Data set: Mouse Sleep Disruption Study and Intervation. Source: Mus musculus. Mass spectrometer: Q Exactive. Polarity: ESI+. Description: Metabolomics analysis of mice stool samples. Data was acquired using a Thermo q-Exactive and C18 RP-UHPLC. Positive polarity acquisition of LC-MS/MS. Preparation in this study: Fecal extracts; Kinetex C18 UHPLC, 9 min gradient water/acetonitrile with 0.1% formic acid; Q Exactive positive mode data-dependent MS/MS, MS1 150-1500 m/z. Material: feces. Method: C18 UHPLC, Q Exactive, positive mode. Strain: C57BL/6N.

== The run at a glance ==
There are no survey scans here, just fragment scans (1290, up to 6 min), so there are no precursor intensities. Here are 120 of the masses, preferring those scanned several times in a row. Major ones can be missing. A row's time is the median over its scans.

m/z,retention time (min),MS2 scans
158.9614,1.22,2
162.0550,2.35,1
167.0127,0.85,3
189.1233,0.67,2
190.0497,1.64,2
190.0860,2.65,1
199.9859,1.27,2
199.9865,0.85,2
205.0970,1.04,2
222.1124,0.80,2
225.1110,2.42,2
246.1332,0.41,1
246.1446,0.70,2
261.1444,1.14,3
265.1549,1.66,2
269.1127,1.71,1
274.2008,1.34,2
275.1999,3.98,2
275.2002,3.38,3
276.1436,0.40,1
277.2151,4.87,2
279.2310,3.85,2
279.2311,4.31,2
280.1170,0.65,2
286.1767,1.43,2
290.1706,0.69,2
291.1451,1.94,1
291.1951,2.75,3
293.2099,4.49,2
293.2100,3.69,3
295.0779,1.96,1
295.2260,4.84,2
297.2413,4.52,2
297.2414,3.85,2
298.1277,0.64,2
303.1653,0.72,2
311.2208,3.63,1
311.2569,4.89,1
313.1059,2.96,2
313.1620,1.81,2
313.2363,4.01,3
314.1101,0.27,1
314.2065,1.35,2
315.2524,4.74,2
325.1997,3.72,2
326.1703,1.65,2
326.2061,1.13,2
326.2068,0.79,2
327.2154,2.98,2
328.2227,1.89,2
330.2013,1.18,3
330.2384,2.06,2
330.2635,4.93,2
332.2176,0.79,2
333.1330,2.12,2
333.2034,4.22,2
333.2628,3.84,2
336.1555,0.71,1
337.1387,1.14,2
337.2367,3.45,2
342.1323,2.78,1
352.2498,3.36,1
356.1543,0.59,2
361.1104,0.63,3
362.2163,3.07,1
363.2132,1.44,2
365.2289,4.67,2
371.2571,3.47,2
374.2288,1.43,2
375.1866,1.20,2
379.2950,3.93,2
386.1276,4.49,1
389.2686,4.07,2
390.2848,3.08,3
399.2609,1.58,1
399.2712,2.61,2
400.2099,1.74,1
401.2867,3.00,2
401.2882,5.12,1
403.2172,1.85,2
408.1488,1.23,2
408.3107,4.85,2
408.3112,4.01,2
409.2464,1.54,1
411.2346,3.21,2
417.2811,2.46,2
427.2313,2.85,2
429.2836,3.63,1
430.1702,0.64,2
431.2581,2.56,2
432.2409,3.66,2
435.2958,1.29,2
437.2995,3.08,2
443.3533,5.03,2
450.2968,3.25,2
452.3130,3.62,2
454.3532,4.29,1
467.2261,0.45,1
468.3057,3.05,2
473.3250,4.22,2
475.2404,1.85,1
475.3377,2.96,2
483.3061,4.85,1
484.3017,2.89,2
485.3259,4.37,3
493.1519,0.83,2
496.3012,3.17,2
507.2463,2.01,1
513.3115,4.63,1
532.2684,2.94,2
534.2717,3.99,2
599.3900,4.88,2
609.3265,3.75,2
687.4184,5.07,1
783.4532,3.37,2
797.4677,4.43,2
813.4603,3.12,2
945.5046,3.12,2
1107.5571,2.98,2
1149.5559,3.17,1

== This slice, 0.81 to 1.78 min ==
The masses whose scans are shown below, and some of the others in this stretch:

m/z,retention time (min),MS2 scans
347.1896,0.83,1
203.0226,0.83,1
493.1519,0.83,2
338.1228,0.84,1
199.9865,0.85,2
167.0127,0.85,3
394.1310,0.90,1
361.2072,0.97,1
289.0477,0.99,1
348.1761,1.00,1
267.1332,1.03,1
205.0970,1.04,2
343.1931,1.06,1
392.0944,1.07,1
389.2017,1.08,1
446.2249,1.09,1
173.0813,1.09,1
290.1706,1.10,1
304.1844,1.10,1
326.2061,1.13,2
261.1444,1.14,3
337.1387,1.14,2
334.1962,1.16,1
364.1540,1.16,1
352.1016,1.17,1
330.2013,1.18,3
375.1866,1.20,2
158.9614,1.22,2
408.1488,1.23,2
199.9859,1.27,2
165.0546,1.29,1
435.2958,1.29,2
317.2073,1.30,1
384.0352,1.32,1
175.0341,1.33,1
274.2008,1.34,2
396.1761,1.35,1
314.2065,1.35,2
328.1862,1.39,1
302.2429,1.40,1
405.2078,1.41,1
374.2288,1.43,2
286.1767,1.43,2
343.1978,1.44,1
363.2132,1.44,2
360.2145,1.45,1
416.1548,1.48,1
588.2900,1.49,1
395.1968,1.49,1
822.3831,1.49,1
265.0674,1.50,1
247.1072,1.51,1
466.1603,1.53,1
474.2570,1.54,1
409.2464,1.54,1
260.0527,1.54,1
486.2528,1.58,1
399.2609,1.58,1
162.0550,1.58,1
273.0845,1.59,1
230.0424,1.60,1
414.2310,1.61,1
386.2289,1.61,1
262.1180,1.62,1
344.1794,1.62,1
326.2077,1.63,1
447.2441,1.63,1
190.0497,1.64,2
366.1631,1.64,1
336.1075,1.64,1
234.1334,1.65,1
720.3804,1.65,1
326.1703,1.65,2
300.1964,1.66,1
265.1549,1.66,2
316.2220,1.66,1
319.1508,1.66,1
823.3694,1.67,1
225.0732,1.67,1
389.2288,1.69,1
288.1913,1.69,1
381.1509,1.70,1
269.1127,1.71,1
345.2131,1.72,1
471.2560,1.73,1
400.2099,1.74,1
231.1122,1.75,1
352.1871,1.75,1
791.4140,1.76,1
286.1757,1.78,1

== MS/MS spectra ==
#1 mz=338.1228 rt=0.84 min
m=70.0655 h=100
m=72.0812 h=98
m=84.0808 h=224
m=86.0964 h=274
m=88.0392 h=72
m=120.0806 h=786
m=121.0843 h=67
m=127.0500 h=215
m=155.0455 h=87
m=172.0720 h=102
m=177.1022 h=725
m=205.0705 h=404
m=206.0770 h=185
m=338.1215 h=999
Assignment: Ion formula probably C16H20NO7+. This ion alone may not settle the call.
Assigned peaks: m/z 338.1215 C16H20NO7+ (precursor); m/z 205.0705 C8H13O6+ loss of C8H7NO; m/z 120.0806 C8H10N+; m/z 88.0392 C3H6NO2+; m/z 86.0964 C5H12N+; m/z 84.0808 C5H10N+; m/z 72.0812 C4H10N+; m/z 70.0655 C4H8N+

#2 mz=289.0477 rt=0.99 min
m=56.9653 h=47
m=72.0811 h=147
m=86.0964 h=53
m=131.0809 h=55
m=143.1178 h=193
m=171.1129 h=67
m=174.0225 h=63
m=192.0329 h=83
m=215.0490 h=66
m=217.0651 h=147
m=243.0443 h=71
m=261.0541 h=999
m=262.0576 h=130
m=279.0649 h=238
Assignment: Losses from the precursor: CO to 261.0541. Fragments with one fitting formula: 131.0809 C5H11N2O2+, 86.0964 C5H12N+, 72.0811 C4H10N+. Formula candidates: C10H13N2O6S+ 0.33. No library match.

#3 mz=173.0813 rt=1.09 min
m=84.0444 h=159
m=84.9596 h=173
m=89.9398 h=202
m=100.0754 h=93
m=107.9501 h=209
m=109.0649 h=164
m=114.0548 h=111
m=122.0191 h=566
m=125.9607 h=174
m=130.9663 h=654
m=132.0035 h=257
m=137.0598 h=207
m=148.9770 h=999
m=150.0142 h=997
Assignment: Ion formula probably C8H13O4+. This spectrum alone may not be enough to confirm it. Much of the strong signal is not assigned to this ion.

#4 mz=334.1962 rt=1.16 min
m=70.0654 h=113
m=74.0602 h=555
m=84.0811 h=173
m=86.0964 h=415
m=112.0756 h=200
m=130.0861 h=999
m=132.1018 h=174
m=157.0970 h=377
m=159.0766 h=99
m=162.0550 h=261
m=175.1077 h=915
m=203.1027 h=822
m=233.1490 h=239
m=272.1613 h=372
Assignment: [M+H]+ of C14H27N3O6; a weak lead is Thr-Thr-Leu, CC(C)CC(NC(=O)C(NC(=O)C(N)C(C)O)C(C)O)C(=O)O or something close to it. Class: Polypeptides.
Assigned peaks: m/z 272.1613 C12H22N3O4+ loss of C2H6O2; m/z 233.1490 C10H21N2O4+ loss of C4H7NO2; m/z 203.1027 C8H15N2O4+ loss of C6H13NO2; m/z 175.1077 C7H15N2O3+ loss of C7H13NO3; m/z 162.0550 C9H8NO2+; m/z 159.0766 C6H11N2O3+ loss of C8H17NO3; m/z 157.0970 C7H13N2O2+ loss of C7H15NO4; m/z 132.1018 C6H14NO2+; m/z 130.0861 C6H12NO2+; m/z 112.0756 C6H10NO+; m/z 86.0964 C5H12N+; m/z 84.0811 C5H10N+; m/z 74.0602 C3H8NO+; m/z 70.0654 C4H8N+
Ranked candidates for C14H27N3O6 [M+H]+: Thr-Thr-Leu, CC(C)CC(NC(=O)C(NC(=O)C(N)C(C)O)C(C)O)C(=O)O (0.15); Thr-Thr-Ile, CCC(C)C(NC(=O)C(NC(=O)C(N)C(C)O)C(C)O)C(=O)O (0.11); not listed (0.74)

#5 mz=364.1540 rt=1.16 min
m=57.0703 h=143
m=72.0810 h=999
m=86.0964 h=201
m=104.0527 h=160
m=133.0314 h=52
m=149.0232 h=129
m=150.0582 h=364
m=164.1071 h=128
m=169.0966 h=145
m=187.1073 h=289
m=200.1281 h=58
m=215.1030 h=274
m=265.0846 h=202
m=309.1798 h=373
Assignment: [M+H]+ of C14H25N3O6S; a weak lead is Val-Asp-Met, CSCCC(NC(=O)C(CC(=O)O)NC(=O)C(N)C(C)C)C(=O)O or something close to it. Class: Polypeptides.
Assigned peaks: m/z 265.0846 C9H17N2O5S+ loss of C5H9NO; m/z 215.1030 C9H15N2O4+ loss of C5H11NO2S; m/z 200.1281 C10H18NO3+ loss of C4H8N2O3S; m/z 187.1073 C8H15N2O3+ loss of C6H11NO3S; m/z 169.0966 C8H13N2O2+ loss of C6H13NO4S; m/z 164.1071 C10H14NO+; m/z 150.0582 C5H12NO2S+; m/z 149.0232 C8H5O3+; m/z 133.0314 C5H9O2S+; m/z 104.0527 C4H10NS+; m/z 86.0964 C5H12N+; m/z 72.0810 C4H10N+; m/z 57.0703 C4H9+

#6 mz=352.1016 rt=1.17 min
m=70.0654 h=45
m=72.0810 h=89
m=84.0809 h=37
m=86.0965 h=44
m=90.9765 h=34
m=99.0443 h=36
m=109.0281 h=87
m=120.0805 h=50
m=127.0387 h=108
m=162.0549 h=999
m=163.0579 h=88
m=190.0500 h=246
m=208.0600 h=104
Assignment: Ion formula probably C16H18NO8+. This ion alone may not settle the call.
Assigned peaks: m/z 208.0600 C10H10NO4+ loss of C6H8O4; m/z 190.0500 C10H8NO3+ loss of C6H10O5; m/z 162.0549 C9H8NO2+ loss of C7H10O6; m/z 127.0387 C6H7O3+; m/z 120.0805 C8H10N+; m/z 109.0281 C6H5O2+; m/z 86.0965 C5H12N+; m/z 72.0810 C4H10N+; m/z 70.0654 C4H8N+

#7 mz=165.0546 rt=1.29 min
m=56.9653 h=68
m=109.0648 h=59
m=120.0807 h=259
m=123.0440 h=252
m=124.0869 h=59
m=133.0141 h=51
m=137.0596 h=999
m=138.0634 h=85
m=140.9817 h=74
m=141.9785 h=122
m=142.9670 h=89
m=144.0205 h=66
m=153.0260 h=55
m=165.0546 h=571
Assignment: Losses from the precursor: CO to 137.0596, C2H2O to 123.0440. Formula candidates: C9H9O3+ 0.86. If C9H9O3+: assigned product ions: 137.0596 C8H9O2+, 123.0440 C7H7O2+, 109.0648 C7H9O+. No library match.

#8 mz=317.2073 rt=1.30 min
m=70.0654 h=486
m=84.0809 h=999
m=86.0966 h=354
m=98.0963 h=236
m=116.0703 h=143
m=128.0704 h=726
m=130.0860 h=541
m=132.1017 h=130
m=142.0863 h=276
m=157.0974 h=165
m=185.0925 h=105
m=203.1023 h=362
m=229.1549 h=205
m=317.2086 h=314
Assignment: Ion C15H29N2O5+, likely [M+H]+ of C15H28N2O5; structure open.
Assigned peaks: m/z 317.2086 C15H29N2O5+ (precursor); m/z 229.1549 C11H21N2O3+ loss of C4H8O2; m/z 203.1023 C8H15N2O4+ loss of C7H14O; m/z 185.0925 C8H13N2O3+ loss of C7H16O2; m/z 157.0974 C7H13N2O2+ loss of C8H16O3; m/z 142.0863 C7H12NO2+ loss of C8H17NO3; m/z 132.1017 C6H14NO2+ loss of C9H15NO3; m/z 130.0860 C6H12NO2+ loss of C9H17NO3; m/z 128.0704 C6H10NO2+ loss of C9H19NO3; m/z 116.0703 C5H10NO2+; m/z 98.0963 C6H12N+; m/z 86.0966 C5H12N+; m/z 84.0809 C5H10N+; m/z 70.0654 C4H8N+

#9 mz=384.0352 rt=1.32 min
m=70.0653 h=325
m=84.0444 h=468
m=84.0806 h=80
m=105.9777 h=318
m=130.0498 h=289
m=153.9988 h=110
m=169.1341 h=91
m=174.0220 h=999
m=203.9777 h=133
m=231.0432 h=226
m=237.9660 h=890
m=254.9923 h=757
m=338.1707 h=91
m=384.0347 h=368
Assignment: Ion formula probably C11H18N3O6S3+.
Assigned peaks: m/z 384.0347 C11H18N3O6S3+ (precursor); m/z 254.9923 C6H11N2O3S3+ loss of C5H7NO3; m/z 237.9660 C6H8NO3S3+ loss of C5H10N2O3; m/z 231.0432 C8H11N2O4S+ loss of C3H7NO2S2; m/z 203.9777 C6H6NO3S2+ loss of C5H12N2O3S; m/z 174.0220 C6H8NO3S+; m/z 169.1341 C9H17N2O+; m/z 153.9988 C3H8NO2S2+; m/z 130.0498 C5H8NO3+; m/z 84.0806 C5H10N+; m/z 84.0444 C4H6NO+; m/z 70.0653 C4H8N+
Ranked candidates for C11H19N3O7S3 [M+H-H2O]+: NC(CCC(=O)NC(CSSSCC(N)C(=O)O)C(=O)O)C(=O)O (in silico) (0.09); NC(CSSSCC(N)C(=O)NC(CCC(=O)O)C(=O)O)C(=O)O (in silico) (0.08); not listed (0.83)

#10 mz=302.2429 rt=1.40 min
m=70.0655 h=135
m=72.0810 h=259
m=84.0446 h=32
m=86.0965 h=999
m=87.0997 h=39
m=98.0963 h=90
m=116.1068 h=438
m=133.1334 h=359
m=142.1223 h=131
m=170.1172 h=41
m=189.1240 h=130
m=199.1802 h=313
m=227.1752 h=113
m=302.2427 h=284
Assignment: Ion C15H32N3O3+, likely [M+H]+ of C15H31N3O3; structure open. Class: Carboxylic acids and derivatives.
Assigned peaks: m/z 302.2427 C15H32N3O3+ (precursor); m/z 227.1752 C12H23N2O2+ loss of C3H9NO; m/z 199.1802 C11H23N2O+ loss of C4H9NO2; m/z 189.1240 C8H17N2O3+ loss of C7H15N; m/z 170.1172 C9H16NO2+ loss of C6H16N2O; m/z 142.1223 C8H16NO+ loss of C7H16N2O2; m/z 133.1334 C6H17N2O+ loss of C9H15NO2; m/z 116.1068 C6H14NO+ loss of C9H18N2O2; m/z 98.0963 C6H12N+; m/z 86.0965 C5H12N+; m/z 72.0810 C4H10N+; m/z 70.0655 C4H8N+

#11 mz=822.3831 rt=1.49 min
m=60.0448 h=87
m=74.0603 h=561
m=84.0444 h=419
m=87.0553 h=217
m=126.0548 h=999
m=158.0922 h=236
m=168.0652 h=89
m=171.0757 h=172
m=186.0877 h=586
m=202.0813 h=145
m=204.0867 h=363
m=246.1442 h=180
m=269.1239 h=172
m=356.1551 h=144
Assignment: Fragments with one fitting formula: 171.0757 C7H11N2O3+, 87.0553 C3H7N2O+, 84.0444 C4H6NO+, 74.0603 C3H8NO+, 60.0448 C2H6NO+. Possible markers: 84.0444 (glutamate or glutamine fragment). No confident formula. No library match.

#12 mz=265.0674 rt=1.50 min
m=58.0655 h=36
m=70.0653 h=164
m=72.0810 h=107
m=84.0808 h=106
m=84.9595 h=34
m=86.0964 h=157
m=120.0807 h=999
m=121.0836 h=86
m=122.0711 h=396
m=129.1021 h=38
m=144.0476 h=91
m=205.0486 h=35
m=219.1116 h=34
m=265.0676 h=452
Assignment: No confident formula. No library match.

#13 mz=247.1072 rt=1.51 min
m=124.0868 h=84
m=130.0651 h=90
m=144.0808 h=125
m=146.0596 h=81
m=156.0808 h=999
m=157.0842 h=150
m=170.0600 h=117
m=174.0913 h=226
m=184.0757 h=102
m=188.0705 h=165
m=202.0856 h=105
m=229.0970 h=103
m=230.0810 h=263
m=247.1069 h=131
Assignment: Ion C13H15N2O3+, likely [M+H]+ of C13H14N2O3; structure open.
Assigned peaks: m/z 247.1069 C13H15N2O3+ (precursor); m/z 230.0810 C13H12NO3+ loss of NH3; m/z 229.0970 C13H13N2O2+ loss of H2O; m/z 202.0856 C12H12NO2+ loss of CH3NO; m/z 188.0705 C11H10NO2+ loss of C2H5NO; m/z 184.0757 C12H10NO+ loss of CH5NO2; m/z 174.0913 C11H12NO+ loss of C2H3NO2; m/z 170.0600 C11H8NO+ loss of C2H7NO2; m/z 156.0808 C11H10N+ loss of C2H5NO3; m/z 146.0596 C9H8NO+ loss of C4H7NO2; m/z 144.0808 C10H10N+ loss of C3H5NO3; m/z 130.0651 C9H8N+ loss of C4H7NO3
Ranked candidates for C13H14N2O3 [M+H]+: O=C(O)C1Cc2c([nH]c3ccccc23)C(CO)N1 (0.43); 2-amino-5-(1H-indol-3-yl)-4-oxopentanoic acid, NC(CC(=O)Cc1c[nH]c2ccccc12)C(=O)O (0.04); not listed (0.53)

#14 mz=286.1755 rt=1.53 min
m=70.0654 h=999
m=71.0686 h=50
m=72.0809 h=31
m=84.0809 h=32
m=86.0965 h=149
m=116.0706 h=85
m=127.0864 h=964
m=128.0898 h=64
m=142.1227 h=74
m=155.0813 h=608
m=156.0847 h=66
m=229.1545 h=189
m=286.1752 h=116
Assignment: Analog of diprotin A (CCC(C)C(N)C(=O)N1CCCC1C(=O)NC(C(=O)O)C(C)CC); mass difference -56.0626, -C4H8. Likely C13H23N3O4, observed as [M+H]+. Treat the relationship as a lead only.
Assigned peaks: m/z 286.1752 C13H24N3O4+ (precursor); m/z 229.1545 C11H21N2O3+ loss of C2H3NO; m/z 155.0813 C7H11N2O2+ loss of C6H13NO2; m/z 127.0864 C6H11N2O+ loss of C7H13NO3; m/z 116.0706 C5H10NO2+ loss of C8H14N2O2; m/z 86.0965 C5H12N+; m/z 84.0809 C5H10N+; m/z 72.0809 C4H10N+; m/z 70.0654 C4H8N+

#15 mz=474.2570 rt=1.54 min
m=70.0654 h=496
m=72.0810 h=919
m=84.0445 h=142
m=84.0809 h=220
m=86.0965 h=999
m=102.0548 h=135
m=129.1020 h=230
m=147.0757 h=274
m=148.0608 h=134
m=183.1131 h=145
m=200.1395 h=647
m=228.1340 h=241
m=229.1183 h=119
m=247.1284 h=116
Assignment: Ion formula probably C20H36N5O8+. This scan alone may not settle the call.
Assigned peaks: m/z 247.1284 C10H19N2O5+; m/z 229.1183 C10H17N2O4+; m/z 228.1340 C10H18N3O3+; m/z 200.1395 C9H18N3O2+; m/z 183.1131 C9H15N2O2+; m/z 147.0757 C5H11N2O3+; m/z 129.1020 C6H13N2O+; m/z 102.0548 C4H8NO2+; m/z 86.0965 C5H12N+; m/z 84.0809 C5H10N+; m/z 84.0445 C4H6NO+; m/z 72.0810 C4H10N+; m/z 70.0654 C4H8N+

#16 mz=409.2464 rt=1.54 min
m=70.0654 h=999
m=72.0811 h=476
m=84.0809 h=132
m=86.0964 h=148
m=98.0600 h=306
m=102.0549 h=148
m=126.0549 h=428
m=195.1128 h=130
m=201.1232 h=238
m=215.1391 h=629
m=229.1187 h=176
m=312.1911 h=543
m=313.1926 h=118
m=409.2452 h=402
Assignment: Ion formula probably C20H33N4O5+. This scan alone may not settle the call.
Assigned peaks: m/z 409.2452 C20H33N4O5+ (precursor); m/z 312.1911 C15H26N3O4+ loss of C5H7NO; m/z 229.1187 C10H17N2O4+ loss of C10H16N2O; m/z 215.1391 C10H19N2O3+ loss of C10H14N2O2; m/z 201.1232 C9H17N2O3+; m/z 195.1128 C10H15N2O2+; m/z 126.0549 C6H8NO2+; m/z 102.0549 C4H8NO2+; m/z 98.0600 C5H8NO+; m/z 86.0964 C5H12N+; m/z 84.0809 C5H10N+; m/z 72.0811 C4H10N+; m/z 70.0654 C4H8N+
Ranked candidates for C20H32N4O5 [M+H]+: CC(C)C(NC(=O)C1CCCN1C(=O)C1CCCN1C(=O)C1CCCN1)C(=O)O (in silico) (0.14); not listed (0.86)

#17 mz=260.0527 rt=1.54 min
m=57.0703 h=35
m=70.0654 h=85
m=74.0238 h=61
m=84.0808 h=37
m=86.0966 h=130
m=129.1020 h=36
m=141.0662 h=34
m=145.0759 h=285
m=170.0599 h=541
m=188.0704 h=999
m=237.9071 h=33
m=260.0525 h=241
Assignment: Ion C11H11NNaO5+, likely [M+Na]+ of C11H11NO5; structure open. This ion alone may not settle the call.
Assigned peaks: m/z 260.0525 C11H11NNaO5+ (precursor); m/z 74.0238 C2H4NO2+ loss of C9H7NaO3; m/z 70.0654 C4H8N+ loss of C7H3NaO5

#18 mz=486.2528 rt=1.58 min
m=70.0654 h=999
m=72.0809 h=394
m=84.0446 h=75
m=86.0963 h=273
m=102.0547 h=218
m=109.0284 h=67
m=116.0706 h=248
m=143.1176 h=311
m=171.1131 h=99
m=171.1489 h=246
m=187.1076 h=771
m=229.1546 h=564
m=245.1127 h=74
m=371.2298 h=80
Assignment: Ion formula probably C21H36N5O8+. This scan alone may not settle the call.
Assigned peaks: m/z 371.2298 C17H31N4O5+ loss of C4H5NO3; m/z 245.1127 C10H17N2O5+; m/z 229.1546 C11H21N2O3+; m/z 187.1076 C8H15N2O3+; m/z 171.1489 C9H19N2O+; m/z 171.1131 C8H15N2O2+; m/z 143.1176 C7H15N2O+; m/z 116.0706 C5H10NO2+; m/z 109.0284 C6H5O2+; m/z 102.0547 C4H8NO2+; m/z 86.0963 C5H12N+; m/z 84.0446 C4H6NO+; m/z 72.0809 C4H10N+; m/z 70.0654 C4H8N+

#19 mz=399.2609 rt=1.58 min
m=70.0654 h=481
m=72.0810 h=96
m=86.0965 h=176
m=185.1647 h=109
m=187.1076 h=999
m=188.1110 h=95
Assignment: Ion C19H35N4O5+, likely [M+H]+ of C19H34N4O5; structure open. Class: Polypeptides.
Assigned peaks: m/z 187.1076 C8H15N2O3+; m/z 185.1647 C10H21N2O+; m/z 86.0965 C5H12N+; m/z 72.0810 C4H10N+; m/z 70.0654 C4H8N+
Ranked candidates for C19H34N4O5 [M+H]+: CC(C)CC(N)C(=O)NC(C(=O)N1CCCC1C(=O)NC(C)C(=O)O)C(C)C (in silico) (0.06); CCC(C)C(N)C(=O)NC(C(=O)N1CCCC1C(=O)NC(C)C(=O)O)C(C)C (in silico) (0.04); CCC(C)C(NC(=O)C(N)C(C)C)C(=O)N1CCCC1C(=O)NC(C)C(=O)O (in silico) (0.04); not listed (0.86)

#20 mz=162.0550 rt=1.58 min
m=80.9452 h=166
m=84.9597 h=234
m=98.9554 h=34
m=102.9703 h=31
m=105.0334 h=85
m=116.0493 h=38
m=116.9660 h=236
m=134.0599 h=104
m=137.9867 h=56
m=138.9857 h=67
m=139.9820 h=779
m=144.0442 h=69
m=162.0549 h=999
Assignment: The ion is C9H8NO2+. May be an in-source fragment. Much of the strong signal is not assigned to this ion.

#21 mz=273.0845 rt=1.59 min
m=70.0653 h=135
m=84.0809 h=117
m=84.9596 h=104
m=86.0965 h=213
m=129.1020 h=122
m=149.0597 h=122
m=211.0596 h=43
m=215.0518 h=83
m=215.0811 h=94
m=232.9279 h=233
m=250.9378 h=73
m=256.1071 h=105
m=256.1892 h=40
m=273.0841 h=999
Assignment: Ion formula probably C12H14N2NaO4+. This ion alone may not settle the call.

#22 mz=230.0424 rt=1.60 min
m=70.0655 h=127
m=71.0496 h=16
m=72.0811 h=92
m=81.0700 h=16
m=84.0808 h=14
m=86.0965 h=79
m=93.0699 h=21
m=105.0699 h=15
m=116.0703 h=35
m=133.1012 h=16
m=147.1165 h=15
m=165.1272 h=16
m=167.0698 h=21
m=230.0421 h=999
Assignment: Ion formula probably C10H9NNaO4+. This ion alone may not settle the call.

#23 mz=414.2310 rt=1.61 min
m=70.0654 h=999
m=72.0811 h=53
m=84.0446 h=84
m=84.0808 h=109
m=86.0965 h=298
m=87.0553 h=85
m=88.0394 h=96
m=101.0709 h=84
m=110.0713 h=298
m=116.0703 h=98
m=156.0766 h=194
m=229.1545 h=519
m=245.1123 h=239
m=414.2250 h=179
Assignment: Ion C18H32N5O6+, likely [M+H]+ of C18H31N5O6; structure open. This scan alone may not settle the call.
Assigned peaks: m/z 245.1123 C10H17N2O5+ loss of C8H15N3O; m/z 229.1545 C11H21N2O3+ loss of C7H11N3O3; m/z 156.0766 C6H10N3O2+; m/z 116.0703 C5H10NO2+; m/z 110.0713 C5H8N3+; m/z 101.0709 C4H9N2O+; m/z 88.0394 C3H6NO2+; m/z 87.0553 C3H7N2O+; m/z 86.0965 C5H12N+; m/z 84.0808 C5H10N+; m/z 84.0446 C4H6NO+; m/z 72.0811 C4H10N+; m/z 70.0654 C4H8N+

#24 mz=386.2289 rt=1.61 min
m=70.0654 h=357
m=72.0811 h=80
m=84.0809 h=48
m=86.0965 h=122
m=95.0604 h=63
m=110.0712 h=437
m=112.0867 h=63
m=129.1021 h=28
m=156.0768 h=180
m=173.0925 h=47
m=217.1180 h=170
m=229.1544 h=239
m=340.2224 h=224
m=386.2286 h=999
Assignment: Ion C18H32N3O6+, likely [M+H]+ of C18H31N3O6; structure open.
Assigned peaks: m/z 386.2286 C18H32N3O6+ (precursor); m/z 340.2224 C17H30N3O4+ loss of CH2O2; m/z 229.1544 C11H21N2O3+ loss of C7H11NO3; m/z 217.1180 C9H17N2O4+ loss of C9H15NO2; m/z 173.0925 C7H13N2O3+; m/z 156.0768 C6H10N3O2+; m/z 129.1021 C6H13N2O+; m/z 112.0867 C5H10N3+; m/z 110.0712 C5H8N3+; m/z 95.0604 C5H7N2+; m/z 86.0965 C5H12N+; m/z 84.0809 C5H10N+; m/z 72.0811 C4H10N+; m/z 70.0654 C4H8N+

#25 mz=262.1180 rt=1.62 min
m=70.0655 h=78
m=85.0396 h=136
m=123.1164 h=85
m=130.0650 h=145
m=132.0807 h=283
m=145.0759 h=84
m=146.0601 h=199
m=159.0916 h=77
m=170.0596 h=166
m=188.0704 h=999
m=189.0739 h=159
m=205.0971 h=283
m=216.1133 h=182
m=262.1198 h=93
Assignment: [M+H]+ of C13H15N3O3; a weak lead is Glycyl-tryptophan, NCC(=O)NC(Cc1c[nH]c2ccccc12)C(=O)O or something close to it. Class: Carboxylic acids and derivatives.
Assigned peaks: m/z 262.1198 C13H16N3O3+ (precursor); m/z 216.1133 C12H14N3O+ loss of CH2O2; m/z 205.0971 C11H13N2O2+ loss of C2H3NO; m/z 188.0704 C11H10NO2+ loss of C2H6N2O; m/z 170.0596 C11H8NO+ loss of C2H8N2O2; m/z 159.0916 C10H11N2+ loss of C3H5NO3; m/z 146.0601 C9H8NO+ loss of C4H8N2O2; m/z 145.0759 C9H9N2+ loss of C4H7NO3; m/z 132.0807 C9H10N+ loss of C4H6N2O3; m/z 130.0650 C9H8N+ loss of C4H8N2O3; m/z 85.0396 C3H5N2O+ loss of C10H11NO2; m/z 70.0655 C4H8N+ loss of C9H8N2O3

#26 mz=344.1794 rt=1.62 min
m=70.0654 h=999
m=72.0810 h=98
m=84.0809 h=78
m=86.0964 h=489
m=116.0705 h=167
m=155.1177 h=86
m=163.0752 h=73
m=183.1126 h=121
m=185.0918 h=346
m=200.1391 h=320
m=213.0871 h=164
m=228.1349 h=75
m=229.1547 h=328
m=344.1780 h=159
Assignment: [M+H]+ of C15H25N3O6; a weak lead is Asp-Pro-Ile, CCC(C)C(NC(=O)C1CCCN1C(=O)C(N)CC(=O)O)C(=O)O or something close to it.
Assigned peaks: m/z 344.1780 C15H26N3O6+ (precursor); m/z 229.1547 C11H21N2O3+ loss of C4H5NO3; m/z 228.1349 C10H18N3O3+ loss of C5H8O3; m/z 213.0871 C9H13N2O4+ loss of C6H13NO2; m/z 200.1391 C9H18N3O2+ loss of C6H8O4; m/z 185.0918 C8H13N2O3+ loss of C7H13NO3; m/z 183.1126 C9H15N2O2+ loss of C6H11NO4; m/z 163.0752 C10H11O2+ loss of C5H15N3O4; m/z 155.1177 C8H15N2O+ loss of C7H11NO5; m/z 116.0705 C5H10NO2+; m/z 86.0964 C5H12N+; m/z 84.0809 C5H10N+; m/z 72.0810 C4H10N+; m/z 70.0654 C4H8N+
Ranked candidates for C15H25N3O6 [M+H]+: Asp-Pro-Ile, CCC(C)C(NC(=O)C1CCCN1C(=O)C(N)CC(=O)O)C(=O)O (0.24); Asp-Pro-Leu, CC(C)CC(NC(=O)C1CCCN1C(=O)C(N)CC(=O)O)C(=O)O (0.16); not listed (0.60)

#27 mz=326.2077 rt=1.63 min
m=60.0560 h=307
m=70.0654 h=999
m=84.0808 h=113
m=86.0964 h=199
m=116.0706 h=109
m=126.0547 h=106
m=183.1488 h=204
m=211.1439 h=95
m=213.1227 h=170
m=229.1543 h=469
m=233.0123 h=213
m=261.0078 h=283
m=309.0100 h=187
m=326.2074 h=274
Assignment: Ion C16H28N3O4+, likely [M+H]+ of C16H27N3O4; structure open.
Assigned peaks: m/z 326.2074 C16H28N3O4+ (precursor); m/z 229.1543 C11H21N2O3+ loss of C5H7NO; m/z 213.1227 C10H17N2O3+ loss of C6H11NO; m/z 211.1439 C11H19N2O2+ loss of C5H9NO2; m/z 183.1488 C10H19N2O+ loss of C6H9NO3; m/z 126.0547 C6H8NO2+; m/z 116.0706 C5H10NO2+; m/z 86.0964 C5H12N+; m/z 84.0808 C5H10N+; m/z 70.0654 C4H8N+
Ranked candidates for C16H27N3O4 [M+H]+: Pro-Ile-Pro, CCC(C)C(NC(=O)C1CCCN1)C(=O)N1CCCC1C(=O)O (0.39); Pro-Leu-Pro, CC(C)CC(NC(=O)C1CCCN1)C(=O)N1CCCC1C(=O)O (0.07); Ile-Pro-Pro, CCC(C)C(N)C(=O)N1CCCC1C(=O)N1CCCC1C(=O)O (0.04); not listed (0.50)

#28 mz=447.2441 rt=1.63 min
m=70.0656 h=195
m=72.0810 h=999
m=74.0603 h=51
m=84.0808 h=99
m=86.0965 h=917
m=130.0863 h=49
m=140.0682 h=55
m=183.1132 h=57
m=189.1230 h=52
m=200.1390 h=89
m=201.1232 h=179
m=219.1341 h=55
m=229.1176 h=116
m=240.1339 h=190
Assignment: Ion C19H35N4O8+, likely [M+H]+ of C19H34N4O8; structure open. This scan alone may not settle the call.
Assigned peaks: m/z 240.1339 C11H18N3O3+; m/z 229.1176 C10H17N2O4+; m/z 219.1341 C9H19N2O4+; m/z 201.1232 C9H17N2O3+; m/z 200.1390 C9H18N3O2+; m/z 189.1230 C8H17N2O3+; m/z 183.1132 C9H15N2O2+; m/z 130.0863 C6H12NO2+; m/z 86.0965 C5H12N+; m/z 84.0808 C5H10N+; m/z 74.0603 C3H8NO+; m/z 72.0810 C4H10N+; m/z 70.0656 C4H8N+

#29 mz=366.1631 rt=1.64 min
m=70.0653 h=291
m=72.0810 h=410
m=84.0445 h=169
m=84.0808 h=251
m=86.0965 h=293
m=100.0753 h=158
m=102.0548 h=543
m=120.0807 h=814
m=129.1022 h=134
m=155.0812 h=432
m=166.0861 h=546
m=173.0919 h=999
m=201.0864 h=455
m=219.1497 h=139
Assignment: Appears at about the same time as scan 26, and together they fit one molecule, C15H25N3O6, as [M+H]+ there and [M+Na]+ here. Going by this scan only: [M+H]+ of C17H23N3O6; a weak lead is Glu-Ala-Phe, CC(NC(=O)C(N)CCC(=O)O)C(=O)NC(Cc1ccccc1)C(=O)O or something close to it.
Assigned peaks: m/z 219.1497 C13H19N2O+ loss of C4H5NO5; m/z 201.0864 C8H13N2O4+ loss of C9H11NO2; m/z 173.0919 C7H13N2O3+ loss of C10H11NO3; m/z 166.0861 C9H12NO2+; m/z 155.0812 C7H11N2O2+; m/z 129.1022 C6H13N2O+; m/z 120.0807 C8H10N+; m/z 102.0548 C4H8NO2+; m/z 100.0753 C5H10NO+; m/z 86.0965 C5H12N+; m/z 84.0808 C5H10N+; m/z 84.0445 C4H6NO+; m/z 72.0810 C4H10N+; m/z 70.0653 C4H8N+
Ranked candidates for C17H23N3O6 [M+H]+: Glu-Ala-Phe, CC(NC(=O)C(N)CCC(=O)O)C(=O)NC(Cc1ccccc1)C(=O)O (0.42); not listed (0.58)

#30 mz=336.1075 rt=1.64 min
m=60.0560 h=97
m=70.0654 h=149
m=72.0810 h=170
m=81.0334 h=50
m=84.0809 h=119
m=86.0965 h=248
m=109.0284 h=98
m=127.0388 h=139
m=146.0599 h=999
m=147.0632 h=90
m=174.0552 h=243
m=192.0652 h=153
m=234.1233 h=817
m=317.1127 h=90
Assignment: Ion formula probably C16H18NO7+.
Assigned peaks: m/z 234.1233 C14H18O3+•; m/z 192.0652 C10H10NO3+ loss of C6H8O4; m/z 174.0552 C10H8NO2+ loss of C6H10O5; m/z 146.0599 C9H8NO+ loss of C7H10O6; m/z 127.0388 C6H7O3+; m/z 109.0284 C6H5O2+; m/z 86.0965 C5H12N+; m/z 84.0809 C5H10N+; m/z 81.0334 C5H5O+; m/z 72.0810 C4H10N+; m/z 70.0654 C4H8N+

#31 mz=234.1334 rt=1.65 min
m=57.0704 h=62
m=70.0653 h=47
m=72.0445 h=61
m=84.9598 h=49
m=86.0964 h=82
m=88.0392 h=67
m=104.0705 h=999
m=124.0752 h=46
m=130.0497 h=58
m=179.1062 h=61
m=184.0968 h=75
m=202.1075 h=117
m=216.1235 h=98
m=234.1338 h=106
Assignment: [M+H]+ of C10H19NO5; best candidate, uncertain: Methyl pantothenate, COC(=O)CCNC(=O)C(O)C(C)(C)CO. Class: Carboxylic acids and derivatives.
Assigned peaks: m/z 234.1338 C10H20NO5+ (precursor); m/z 216.1235 C10H18NO4+ loss of H2O; m/z 202.1075 C9H16NO4+ loss of CH4O; m/z 184.0968 C9H14NO3+; m/z 130.0497 C5H8NO3+ loss of C5H12O2; m/z 124.0752 C7H10NO+; m/z 104.0705 C4H10NO2+ loss of C6H10O3; m/z 88.0392 C3H6NO2+ loss of C7H14O3; m/z 86.0964 C5H12N+ loss of C5H8O5; m/z 72.0445 C3H6NO+ loss of C7H14O4; m/z 70.0653 C4H8N+ loss of C6H12O5; m/z 57.0704 C4H9+ loss of C6H11NO5
Ranked candidates for C10H19NO5 [M+H]+: Methyl pantothenate, COC(=O)CCNC(=O)C(O)C(C)(C)CO (0.63); not listed (0.37)

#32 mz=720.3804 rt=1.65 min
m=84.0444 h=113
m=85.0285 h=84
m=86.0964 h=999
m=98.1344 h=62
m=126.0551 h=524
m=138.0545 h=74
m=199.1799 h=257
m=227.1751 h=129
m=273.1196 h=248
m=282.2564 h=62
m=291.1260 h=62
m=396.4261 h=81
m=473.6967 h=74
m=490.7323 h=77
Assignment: Fragments with one fitting formula: 86.0964 C5H12N+, 85.0285 C4H5O2+, 84.0444 C4H6NO+. Possible markers: 86.0964 (leucine or isoleucine immonium). No confident formula. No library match.

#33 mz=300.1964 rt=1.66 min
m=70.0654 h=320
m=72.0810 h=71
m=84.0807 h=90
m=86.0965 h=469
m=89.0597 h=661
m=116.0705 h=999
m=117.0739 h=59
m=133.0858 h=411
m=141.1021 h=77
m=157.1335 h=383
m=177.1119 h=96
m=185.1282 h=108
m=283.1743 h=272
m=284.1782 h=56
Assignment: Fragments with one fitting formula: 116.0705 C5H10NO2+, 89.0597 C4H9O2+, 86.0965 C5H12N+, 84.0807 C5H10N+, 72.0810 C4H10N+, 70.0654 C4H8N+. Possible markers: 89.0597 (polyethylene glycol unit), 86.0965 (leucine or isoleucine immonium), 70.0654 (proline immonium). No confident formula. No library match.

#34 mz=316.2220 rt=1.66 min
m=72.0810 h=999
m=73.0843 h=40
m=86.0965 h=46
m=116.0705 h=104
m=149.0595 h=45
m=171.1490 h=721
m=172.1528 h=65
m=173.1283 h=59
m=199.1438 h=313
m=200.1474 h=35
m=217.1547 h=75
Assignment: Likely CC(C)C(N)C(=O)NC(C(=O)NC(C(=O)O)C(C)C)C(C)C or a close isomer (C15H29N3O4, [M+H]+). Class: Polypeptides.
Assigned peaks: m/z 217.1547 C10H21N2O3+ loss of C5H9NO; m/z 199.1438 C10H19N2O2+ loss of C5H11NO2; m/z 173.1283 C8H17N2O2+ loss of C7H13NO2; m/z 171.1490 C9H19N2O+ loss of C6H11NO3; m/z 149.0595 C9H9O2+; m/z 116.0705 C5H10NO2+; m/z 86.0965 C5H12N+; m/z 72.0810 C4H10N+

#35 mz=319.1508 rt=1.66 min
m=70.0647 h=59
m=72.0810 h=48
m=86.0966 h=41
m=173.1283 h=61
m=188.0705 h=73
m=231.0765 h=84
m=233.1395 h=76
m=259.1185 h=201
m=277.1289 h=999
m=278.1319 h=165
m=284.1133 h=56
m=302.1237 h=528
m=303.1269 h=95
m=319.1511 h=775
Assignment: Ion formula probably C14H19N6O3+. This scan alone may not settle the call.
Assigned peaks: m/z 319.1511 C14H19N6O3+ (precursor); m/z 302.1237 C14H16N5O3+ loss of NH3; m/z 284.1133 C14H14N5O2+ loss of H2O + NH3; m/z 277.1289 C13H17N4O3+ loss of CH2N2; m/z 259.1185 C13H15N4O2+ loss of CH4N2O; m/z 233.1395 C12H17N4O+ loss of C2H2N2O2; m/z 231.0765 C12H11N2O3+ loss of C2H8N4; m/z 188.0705 C11H10NO2+ loss of C3H9N5O; m/z 86.0966 C5H12N+; m/z 72.0810 C4H10N+; m/z 70.0647 C4H8N+

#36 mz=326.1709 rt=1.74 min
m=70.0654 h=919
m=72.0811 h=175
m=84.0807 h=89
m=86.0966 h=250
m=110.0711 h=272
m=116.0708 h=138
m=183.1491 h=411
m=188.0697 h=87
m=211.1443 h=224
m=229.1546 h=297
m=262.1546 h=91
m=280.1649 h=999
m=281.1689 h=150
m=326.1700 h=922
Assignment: Appears at about the same time as scan 26, and the two masses fit one molecule, C15H25N3O6, as [M+H]+ there and [M+H-H2O]+ here. So this ion is probably C15H24N3O5+.
Assigned peaks: m/z 326.1700 C15H24N3O5+ (precursor); m/z 280.1649 C14H22N3O3+ loss of CH2O2; m/z 262.1546 C14H20N3O2+ loss of CH2O2 + H2O; m/z 229.1546 C11H21N2O3+ loss of C4H3NO2; m/z 211.1443 C11H19N2O2+ loss of C4H5NO3; m/z 183.1491 C10H19N2O+ loss of C5H5NO4; m/z 116.0708 C5H10NO2+; m/z 110.0711 C5H8N3+; m/z 86.0966 C5H12N+; m/z 84.0807 C5H10N+; m/z 72.0811 C4H10N+; m/z 70.0654 C4H8N+

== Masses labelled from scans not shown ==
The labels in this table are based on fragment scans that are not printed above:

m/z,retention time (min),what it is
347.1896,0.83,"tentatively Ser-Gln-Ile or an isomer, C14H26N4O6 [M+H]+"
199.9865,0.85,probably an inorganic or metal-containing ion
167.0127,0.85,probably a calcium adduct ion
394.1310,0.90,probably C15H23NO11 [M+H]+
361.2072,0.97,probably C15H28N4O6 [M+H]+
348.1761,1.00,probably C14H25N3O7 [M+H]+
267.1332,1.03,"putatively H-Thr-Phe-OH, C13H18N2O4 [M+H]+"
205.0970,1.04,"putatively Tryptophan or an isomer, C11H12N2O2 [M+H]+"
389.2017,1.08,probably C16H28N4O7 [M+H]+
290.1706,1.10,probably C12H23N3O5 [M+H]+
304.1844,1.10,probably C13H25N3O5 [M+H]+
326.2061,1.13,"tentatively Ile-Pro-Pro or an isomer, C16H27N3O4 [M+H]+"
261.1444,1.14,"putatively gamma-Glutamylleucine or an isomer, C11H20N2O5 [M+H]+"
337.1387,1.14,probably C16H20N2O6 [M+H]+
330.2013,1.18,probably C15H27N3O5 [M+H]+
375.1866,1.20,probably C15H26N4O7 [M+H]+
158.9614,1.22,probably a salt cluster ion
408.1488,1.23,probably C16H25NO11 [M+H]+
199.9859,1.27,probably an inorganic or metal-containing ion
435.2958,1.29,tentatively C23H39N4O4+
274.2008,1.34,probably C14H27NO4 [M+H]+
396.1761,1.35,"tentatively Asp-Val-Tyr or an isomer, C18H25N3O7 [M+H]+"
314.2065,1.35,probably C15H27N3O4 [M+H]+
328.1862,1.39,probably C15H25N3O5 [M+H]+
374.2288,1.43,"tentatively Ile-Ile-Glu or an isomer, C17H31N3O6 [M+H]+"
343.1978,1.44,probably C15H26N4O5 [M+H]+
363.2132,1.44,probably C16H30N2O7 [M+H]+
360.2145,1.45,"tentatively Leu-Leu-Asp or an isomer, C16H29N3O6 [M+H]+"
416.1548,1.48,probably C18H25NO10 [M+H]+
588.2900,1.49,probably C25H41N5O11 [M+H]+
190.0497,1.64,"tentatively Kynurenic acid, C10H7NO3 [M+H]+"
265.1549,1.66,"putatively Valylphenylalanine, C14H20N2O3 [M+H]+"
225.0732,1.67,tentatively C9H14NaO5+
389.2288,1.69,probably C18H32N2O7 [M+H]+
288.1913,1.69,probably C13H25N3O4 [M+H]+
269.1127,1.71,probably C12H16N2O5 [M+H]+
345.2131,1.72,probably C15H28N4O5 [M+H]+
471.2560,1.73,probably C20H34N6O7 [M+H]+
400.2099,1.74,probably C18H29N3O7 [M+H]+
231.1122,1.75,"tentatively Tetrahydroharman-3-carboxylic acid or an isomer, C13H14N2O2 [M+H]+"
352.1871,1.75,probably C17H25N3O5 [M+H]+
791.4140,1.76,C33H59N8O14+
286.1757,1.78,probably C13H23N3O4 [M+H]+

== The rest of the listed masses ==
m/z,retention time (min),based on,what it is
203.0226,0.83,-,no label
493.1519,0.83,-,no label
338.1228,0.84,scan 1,tentatively C16H20NO7+
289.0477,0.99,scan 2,no label
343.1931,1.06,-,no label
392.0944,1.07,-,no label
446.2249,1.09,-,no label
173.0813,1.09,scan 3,tentatively C8H13O4+ (the spectrum may be mixed)
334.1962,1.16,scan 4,"tentatively Thr-Thr-Leu or an isomer, C14H27N3O6 [M+H]+"
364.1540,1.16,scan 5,"tentatively Val-Asp-Met or an isomer, C14H25N3O6S [M+H]+"
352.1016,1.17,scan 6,tentatively C16H18NO8+
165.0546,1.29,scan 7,no label
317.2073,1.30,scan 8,probably C15H28N2O5 [M+H]+
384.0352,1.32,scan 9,tentatively C11H18N3O6S3+
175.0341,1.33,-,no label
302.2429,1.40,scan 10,probably C15H31N3O3 [M+H]+
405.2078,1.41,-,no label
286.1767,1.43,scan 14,probably C13H23N3O4 [M+H]+
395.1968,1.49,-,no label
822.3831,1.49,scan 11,no label
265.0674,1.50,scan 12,no label
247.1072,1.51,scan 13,probably C13H14N2O3 [M+H]+
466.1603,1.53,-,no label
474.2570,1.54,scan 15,tentatively C20H36N5O8+
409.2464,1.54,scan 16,tentatively C20H33N4O5+
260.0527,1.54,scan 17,probably C11H11NO5 [M+Na]+
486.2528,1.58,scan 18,tentatively C21H36N5O8+
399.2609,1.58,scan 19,probably C19H34N4O5 [M+H]+
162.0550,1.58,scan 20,probably C9H8NO2+ (the spectrum may be mixed)
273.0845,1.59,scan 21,tentatively C12H14N2NaO4+
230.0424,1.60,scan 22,tentatively C10H9NNaO4+
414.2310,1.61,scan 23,probably C18H31N5O6 [M+H]+
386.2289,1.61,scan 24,probably C18H31N3O6 [M+H]+
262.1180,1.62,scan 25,"tentatively Glycyl-tryptophan or an isomer, C13H15N3O3 [M+H]+"
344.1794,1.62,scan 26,"tentatively Asp-Pro-Ile or an isomer, C15H25N3O6 [M+H]+"
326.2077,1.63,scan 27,probably C16H27N3O4 [M+H]+
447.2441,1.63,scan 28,probably C19H34N4O8 [M+H]+
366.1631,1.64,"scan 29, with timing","tentatively Glu-Ala-Phe or an isomer, C17H23N3O6 [M+H]+, though it may just be [M+Na]+ of the molecule that gives 344.1794 (tentatively Asp-Pro-Ile or an isomer)"
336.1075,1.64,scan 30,tentatively C16H18NO7+
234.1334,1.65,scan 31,"tentatively Methyl pantothenate, C10H19NO5 [M+H]+"
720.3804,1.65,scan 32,no label
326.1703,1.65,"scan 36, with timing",probably [M+H-H2O]+ of the molecule that gives 344.1794 (tentatively Asp-Pro-Ile or an isomer)
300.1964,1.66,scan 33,no label
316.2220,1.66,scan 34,"likely CC(C)C(N)C(=O)NC(C(=O)NC(C(=O)O)C(C)C)C(C)C or an isomer, C15H29N3O4 [M+H]+"
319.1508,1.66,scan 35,tentatively C14H19N6O3+
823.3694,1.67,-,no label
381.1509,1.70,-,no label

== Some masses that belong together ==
- At 1.62 min, 2 masses probably come from one molecule, tentatively Asp-Pro-Ile or an isomer (C15H25N3O6): 344.1794 [M+H]+ and 326.1703 [M+H-H2O]+.